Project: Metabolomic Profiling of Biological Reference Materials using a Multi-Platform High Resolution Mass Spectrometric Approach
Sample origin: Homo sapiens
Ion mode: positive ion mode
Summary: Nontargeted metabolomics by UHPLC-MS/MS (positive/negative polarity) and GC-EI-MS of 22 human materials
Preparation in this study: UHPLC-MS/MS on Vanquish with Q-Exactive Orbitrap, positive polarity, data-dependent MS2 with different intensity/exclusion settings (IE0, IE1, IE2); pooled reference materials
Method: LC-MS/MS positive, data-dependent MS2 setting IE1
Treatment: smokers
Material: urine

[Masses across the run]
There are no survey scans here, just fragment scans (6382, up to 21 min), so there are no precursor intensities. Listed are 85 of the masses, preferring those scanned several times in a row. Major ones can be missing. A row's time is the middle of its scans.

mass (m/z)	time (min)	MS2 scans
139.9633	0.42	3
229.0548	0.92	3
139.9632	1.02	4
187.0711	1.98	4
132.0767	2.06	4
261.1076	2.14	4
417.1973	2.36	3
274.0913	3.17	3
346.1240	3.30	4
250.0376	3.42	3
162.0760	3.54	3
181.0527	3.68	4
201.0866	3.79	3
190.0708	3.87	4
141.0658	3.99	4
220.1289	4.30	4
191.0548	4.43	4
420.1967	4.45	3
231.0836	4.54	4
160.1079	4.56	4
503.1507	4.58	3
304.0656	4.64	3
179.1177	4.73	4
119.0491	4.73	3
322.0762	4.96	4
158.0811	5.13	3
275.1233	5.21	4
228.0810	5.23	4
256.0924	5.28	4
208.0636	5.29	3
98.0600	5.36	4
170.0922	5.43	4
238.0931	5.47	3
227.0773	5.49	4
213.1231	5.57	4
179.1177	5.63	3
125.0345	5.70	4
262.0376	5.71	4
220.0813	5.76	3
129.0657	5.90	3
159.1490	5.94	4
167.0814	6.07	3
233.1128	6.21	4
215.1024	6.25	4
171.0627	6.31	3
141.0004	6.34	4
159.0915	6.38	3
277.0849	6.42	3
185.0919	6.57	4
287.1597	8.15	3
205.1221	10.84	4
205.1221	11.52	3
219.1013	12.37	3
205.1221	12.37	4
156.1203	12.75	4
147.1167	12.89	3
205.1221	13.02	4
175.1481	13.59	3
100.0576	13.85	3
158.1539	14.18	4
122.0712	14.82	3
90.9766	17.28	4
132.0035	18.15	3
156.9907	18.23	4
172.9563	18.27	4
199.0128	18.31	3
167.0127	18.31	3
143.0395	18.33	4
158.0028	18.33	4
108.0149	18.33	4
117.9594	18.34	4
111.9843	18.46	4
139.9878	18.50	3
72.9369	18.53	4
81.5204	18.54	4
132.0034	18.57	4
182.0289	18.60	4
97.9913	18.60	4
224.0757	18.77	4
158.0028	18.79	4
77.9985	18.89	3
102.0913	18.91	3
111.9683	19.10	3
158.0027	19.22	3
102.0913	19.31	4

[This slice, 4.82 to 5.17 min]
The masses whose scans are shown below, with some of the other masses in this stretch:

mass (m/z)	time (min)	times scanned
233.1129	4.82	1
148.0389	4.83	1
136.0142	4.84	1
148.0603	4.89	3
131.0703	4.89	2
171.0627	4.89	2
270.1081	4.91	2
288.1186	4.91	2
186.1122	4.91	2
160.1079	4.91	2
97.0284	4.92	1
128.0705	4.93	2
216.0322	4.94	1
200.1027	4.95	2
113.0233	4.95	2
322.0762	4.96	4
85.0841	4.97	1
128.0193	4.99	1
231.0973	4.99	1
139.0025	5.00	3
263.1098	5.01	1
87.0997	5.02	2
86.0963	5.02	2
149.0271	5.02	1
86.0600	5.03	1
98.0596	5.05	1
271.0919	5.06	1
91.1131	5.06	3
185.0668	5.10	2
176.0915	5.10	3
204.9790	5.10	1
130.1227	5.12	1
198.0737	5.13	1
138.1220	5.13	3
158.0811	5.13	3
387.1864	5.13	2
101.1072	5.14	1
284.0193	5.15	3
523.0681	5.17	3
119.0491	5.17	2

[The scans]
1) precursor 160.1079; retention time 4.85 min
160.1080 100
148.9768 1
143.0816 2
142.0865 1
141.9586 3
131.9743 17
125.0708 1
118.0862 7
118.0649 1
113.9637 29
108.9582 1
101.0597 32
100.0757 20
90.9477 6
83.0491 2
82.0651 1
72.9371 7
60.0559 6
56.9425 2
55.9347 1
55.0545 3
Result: Likely formula C6H13N3O2 ([M+H]+, ion C6H14N3O2+). (p = 0.94).
Possible structures for C6H13N3O2 [M+H]+ (probability): delta-guanidinovaleric acid, N=C(N)NCCCCC(=O)O 0.49 | not listed 0.51
Peak assignments: 55.0545 = C4H7+ (C2H7N3O2 lost) | 82.0651 = C5H8N+ (CH6N2O2 lost) | 83.0491 = C5H7O+ (CH7N3O lost) | 100.0757 = C5H10NO+ (CH4N2O lost) | 101.0597 = C5H9O2+ (CH5N3 lost) | 118.0862 = C5H12NO2+ (CH2N2 lost) | 143.0816 = C6H11N2O2+ (NH3 lost) | 160.1080 = C6H14N3O2+ precursor

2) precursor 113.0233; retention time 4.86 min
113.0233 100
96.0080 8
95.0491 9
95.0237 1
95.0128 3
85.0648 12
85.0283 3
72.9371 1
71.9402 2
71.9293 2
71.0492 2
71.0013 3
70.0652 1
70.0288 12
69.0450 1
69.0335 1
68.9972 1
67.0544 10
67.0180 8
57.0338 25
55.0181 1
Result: Likely formula C5H4O3 ([M+H]+, ion C5H5O3+).

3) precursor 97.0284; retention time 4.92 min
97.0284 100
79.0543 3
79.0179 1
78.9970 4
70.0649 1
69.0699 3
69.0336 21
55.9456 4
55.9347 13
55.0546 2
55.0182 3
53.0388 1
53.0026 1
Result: Ion formula probably C5H5O2+.

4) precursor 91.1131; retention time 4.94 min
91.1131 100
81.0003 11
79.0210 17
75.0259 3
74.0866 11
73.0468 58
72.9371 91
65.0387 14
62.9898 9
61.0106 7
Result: Precursor loses NH3 to 74.0866.

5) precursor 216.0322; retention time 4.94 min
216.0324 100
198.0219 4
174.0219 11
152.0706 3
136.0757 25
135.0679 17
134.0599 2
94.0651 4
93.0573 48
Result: [M+H]+ of C8H9NO4S, probably 4-acetamidobenzenesulfonic acid, CC(=O)Nc1ccc(S(=O)(=O)O)cc1. (p = 0.79). Likely class: Benzene and substituted derivatives.
Possible structures for C8H9NO4S [M+H]+ (probability): 4-acetamidobenzenesulfonic acid, CC(=O)Nc1ccc(S(=O)(=O)O)cc1 0.79 | not listed 0.21
Peak assignments: 93.0573 = C6H7N+• | 94.0651 = C6H8N+ (C2H2O4S lost) | 135.0679 = C8H9NO+• | 136.0757 = C8H10NO+ (*c1ccc(NC(C)=O)cc1) | 152.0706 = C8H10NO2+ (O2S lost) | 174.0219 = C6H8NO3S+ (C2H2O lost) | 198.0219 = C8H8NO3S+ (H2O lost) | 216.0324 = C8H10NO4S+ precursor

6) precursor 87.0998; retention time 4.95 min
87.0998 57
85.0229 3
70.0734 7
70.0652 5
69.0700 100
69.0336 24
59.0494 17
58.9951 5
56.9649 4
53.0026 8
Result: Composition C5H12N+; not identified further. What was isolated is the M+1 isotope of that ion. (p = 0.92)

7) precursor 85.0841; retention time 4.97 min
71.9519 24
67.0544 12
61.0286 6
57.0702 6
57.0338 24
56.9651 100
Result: Composition C5H10N+; not identified further. What was isolated is the M+1 isotope of that ion.

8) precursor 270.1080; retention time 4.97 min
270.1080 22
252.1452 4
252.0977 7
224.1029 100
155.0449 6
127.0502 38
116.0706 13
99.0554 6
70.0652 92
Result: Likely formula C11H15N3O5 ([M+H]+, ion C11H16N3O5+). (p = 0.99). Likely class: Carboxylic acids and derivatives.
Possible structures for C11H15N3O5 [M+H]+ (probability): CN1CC(=O)N(CC(=O)N2CCCC2C(=O)O)C1=O 0.47 | not listed 0.53
Peak assignments: 70.0652 = C4H8N+ | 99.0554 = C4H7N2O+ (C7H9NO4 lost) | 116.0706 = C5H10NO2+ (C6H6N2O3 lost) | 127.0502 = C5H7N2O2+ (C6H9NO3 lost) | 155.0449 = C6H7N2O3+ (C5H9NO2 lost) | 224.1029 = C10H14N3O3+ (CH2O2 lost) | 252.0977 = C11H14N3O4+ (H2O lost) | 270.1080 = C11H16N3O5+ precursor

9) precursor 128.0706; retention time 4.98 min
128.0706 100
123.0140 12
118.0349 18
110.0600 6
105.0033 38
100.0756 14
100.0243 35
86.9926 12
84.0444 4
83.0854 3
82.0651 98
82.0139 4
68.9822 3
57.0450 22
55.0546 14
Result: Ion formula probably C6H10NO2+.

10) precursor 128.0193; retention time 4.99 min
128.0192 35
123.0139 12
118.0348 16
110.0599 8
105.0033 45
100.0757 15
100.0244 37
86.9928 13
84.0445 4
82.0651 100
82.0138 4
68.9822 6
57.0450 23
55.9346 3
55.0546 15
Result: Reads as magnesium adduct ion (MgC3H6NO3+). (p = 0.87)

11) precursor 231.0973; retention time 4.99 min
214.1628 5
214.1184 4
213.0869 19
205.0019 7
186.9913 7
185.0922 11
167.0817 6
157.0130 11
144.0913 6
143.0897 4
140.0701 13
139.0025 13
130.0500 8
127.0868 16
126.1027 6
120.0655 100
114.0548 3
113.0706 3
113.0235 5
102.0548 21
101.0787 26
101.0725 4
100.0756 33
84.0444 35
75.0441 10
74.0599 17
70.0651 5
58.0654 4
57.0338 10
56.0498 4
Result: Composition C9H15N2O5+; not identified further. (p = 1.00).
Possible structures (probability): CC(O)C(NC(=O)C1CCC(=O)N1)C(=O)O as [M+H]+ 0.25 | Glu-Thr, CC(O)C(NC(=O)C(N)CCC(=O)O)C(=O)O as [M+H-H2O]+ 0.20 | gamma-glutamylthreonine, CC(O)C(NC(=O)CCC(N)C(=O)O)C(=O)O as [M+H-H2O]+ 0.04 | not listed 0.51
Peak assignments: 56.0498 = C3H6N+ (C6H9NO5 lost) | 57.0338 = C3H5O+ (C6H10N2O4 lost) | 58.0654 = C3H8N+ (C6H7NO5 lost) | 70.0651 = C4H8N+ (C5H7NO5 lost) | 74.0599 = C3H8NO+ (C6H7NO4 lost) | 75.0441 = C3H7O2+ (C6H8N2O3 lost) | 84.0444 = C4H6NO+ (C5H9NO4 lost) | 100.0756 = C5H10NO+ (C4H5NO4 lost) | 102.0548 = C4H8NO2+ (C5H7NO3 lost) | 113.0235 = C5H5O3+ (C4H10N2O2 lost) | 120.0655 = C4H10NO3+ (C5H5NO2 lost) | 127.0868 = C6H11N2O+ (C3H4O4 lost) | 130.0500 = C5H8NO3+ (C4H7NO2 lost) | 140.0701 = C7H10NO2+ (C2H5NO3 lost) | 157.0130 = C6H5O5+ (C3H10N2 lost) | 167.0817 = C8H11N2O2+ (CH2O2 + H2O lost) | 185.0922 = C8H13N2O3+ (CH2O2 lost) | 213.0869 = C9H13N2O4+ (H2O lost)

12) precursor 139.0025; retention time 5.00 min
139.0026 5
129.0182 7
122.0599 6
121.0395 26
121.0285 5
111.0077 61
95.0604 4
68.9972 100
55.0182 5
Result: Ion formula probably C6H3O4+. (p = 0.74).
Peak assignments: 55.0182 = C3H3O+ (C3O3 lost) | 68.9972 = C3HO2+ (C3H2O2 lost) | 111.0077 = C5H3O3+ (CO lost) | 139.0026 = C6H3O4+ precursor

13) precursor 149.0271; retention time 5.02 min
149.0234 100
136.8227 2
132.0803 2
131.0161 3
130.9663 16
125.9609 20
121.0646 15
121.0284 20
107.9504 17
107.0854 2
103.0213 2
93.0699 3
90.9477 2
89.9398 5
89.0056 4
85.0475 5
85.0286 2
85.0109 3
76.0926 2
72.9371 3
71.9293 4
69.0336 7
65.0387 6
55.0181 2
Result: Precursor loses H2O to 131.0161, CH2O2 to 103.0213, C2H4O2 to 89.0056, CH2O2 + H2O to 85.0109. Small ions: 85.0286 C4H5O2+, 69.0336 C4H5O+, 55.0181 C3H3O+.

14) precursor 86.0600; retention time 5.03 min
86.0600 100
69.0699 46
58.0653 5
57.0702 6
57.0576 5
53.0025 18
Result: Composition C4H8NO+; not identified further. This scan alone may not settle the call.

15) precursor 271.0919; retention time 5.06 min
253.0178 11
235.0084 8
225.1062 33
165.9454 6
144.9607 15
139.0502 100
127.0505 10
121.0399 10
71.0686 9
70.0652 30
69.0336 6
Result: Likely formula C11H14N2O6 ([M+H]+, ion C11H15N2O6+). (p = 0.71).
Peak assignments: 69.0336 = C4H5O+ | 70.0652 = C4H8N+ | 121.0399 = C6H5N2O+ (C5H10O5 lost) | 127.0505 = C5H7N2O2+ (C6H8O4 lost) | 139.0502 = C6H7N2O2+ (C5H8O4 lost)

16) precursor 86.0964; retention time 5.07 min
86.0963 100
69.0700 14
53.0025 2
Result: Composition C5H12N+; not identified further. This scan alone may not settle the call. (p = 0.98).
Peak assignments: 69.0700 = C5H9+ (NH3 lost) | 86.0963 = C5H12N+ precursor

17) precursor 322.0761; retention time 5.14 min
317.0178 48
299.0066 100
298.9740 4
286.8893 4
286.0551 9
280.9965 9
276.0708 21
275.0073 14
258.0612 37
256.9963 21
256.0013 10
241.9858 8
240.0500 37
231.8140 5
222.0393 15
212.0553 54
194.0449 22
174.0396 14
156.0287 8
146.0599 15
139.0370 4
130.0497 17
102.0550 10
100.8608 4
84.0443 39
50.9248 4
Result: Ion formula probably C11H16NO10+. Another ion of the same compound would help confirm this. (p = 0.72).
Peak assignments: 84.0443 = C4H6NO+ | 102.0550 = C4H8NO2+ | 130.0497 = C5H8NO3+ (C6H8O7 lost) | 146.0599 = C9H8NO+ | 156.0287 = C6H6NO4+ (C5H10O6 lost) | 174.0396 = C6H8NO5+ (C5H8O5 lost) | 194.0449 = C9H8NO4+ | 212.0553 = C9H10NO5+ (C2H6O5 lost) | 222.0393 = C10H8NO5+ | 240.0500 = C10H10NO6+ | 258.0612 = C10H12NO7+ (CH2O2 + H2O lost) | 276.0708 = C10H14NO8+ (CH2O2 lost) | 286.0551 = C11H12NO8+ (2 H2O lost)

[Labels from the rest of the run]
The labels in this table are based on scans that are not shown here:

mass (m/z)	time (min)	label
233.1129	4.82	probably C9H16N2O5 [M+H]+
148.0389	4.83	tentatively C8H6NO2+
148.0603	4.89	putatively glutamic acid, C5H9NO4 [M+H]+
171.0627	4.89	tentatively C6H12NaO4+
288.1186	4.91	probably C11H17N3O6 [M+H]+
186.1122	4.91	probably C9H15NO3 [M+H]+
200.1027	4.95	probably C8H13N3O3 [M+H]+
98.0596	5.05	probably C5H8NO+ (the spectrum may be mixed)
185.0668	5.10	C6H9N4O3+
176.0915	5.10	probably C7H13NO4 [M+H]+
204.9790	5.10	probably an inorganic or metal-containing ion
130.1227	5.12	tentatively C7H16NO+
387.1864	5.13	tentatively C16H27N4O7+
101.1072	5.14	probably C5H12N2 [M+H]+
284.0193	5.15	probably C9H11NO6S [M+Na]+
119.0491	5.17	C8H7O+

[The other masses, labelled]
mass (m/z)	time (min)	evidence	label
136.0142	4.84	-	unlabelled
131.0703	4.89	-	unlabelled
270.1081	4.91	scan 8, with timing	probably [M+H-H2O]+ of the molecule that gives 288.1186 (C11H17N3O6)
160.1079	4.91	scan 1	probably C6H13N3O2 [M+H]+
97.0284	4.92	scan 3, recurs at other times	tentatively C5H5O2+ (perhaps background, or a peak's tail)
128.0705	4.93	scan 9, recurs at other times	tentatively C6H10NO2+ (perhaps background, or a peak's tail)
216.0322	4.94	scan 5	likely 4-acetamidobenzenesulfonic acid, C8H9NO4S [M+H]+
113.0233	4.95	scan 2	probably C5H4O3 [M+H]+
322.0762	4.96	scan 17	tentatively C11H16NO10+
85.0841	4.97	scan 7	perhaps an isotope peak of C5H10N+
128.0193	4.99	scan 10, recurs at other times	probably a magnesium adduct ion (perhaps background, or a peak's tail)
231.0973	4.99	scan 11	C9H15N2O5+
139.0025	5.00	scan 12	tentatively C6H3O4+
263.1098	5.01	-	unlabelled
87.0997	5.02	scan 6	perhaps an isotope peak of C5H12N+
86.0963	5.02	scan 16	probably C5H12N+
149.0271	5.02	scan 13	unlabelled
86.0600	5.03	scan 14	probably C4H8NO+
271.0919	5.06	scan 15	probably C11H14N2O6 [M+H]+
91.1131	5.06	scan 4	unlabelled
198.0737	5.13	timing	probably [M+Na]+ of the molecule that gives 176.0915 (C7H13NO4)
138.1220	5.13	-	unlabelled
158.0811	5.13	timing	probably [M+H-H2O]+ of the molecule that gives 176.0915 (C7H13NO4)
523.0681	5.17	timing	probably [2M+H]+ of the molecule that gives 284.0193 (C9H11NO6S)

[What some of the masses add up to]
- At 4.91 min, 2 masses probably come from one molecule, C11H17N3O6: 288.1186 [M+H]+ and 270.1081 [M+H-H2O]+.
- At 5.10 min, 3 masses probably come from one molecule, C7H13NO4: 176.0915 [M+H]+, 198.0737 [M+Na]+ and 158.0811 [M+H-H2O]+.
- At 5.15 min, 2 masses probably come from one molecule, C9H11NO6S: 284.0193 [M+Na]+ and 523.0681 [2M+H]+.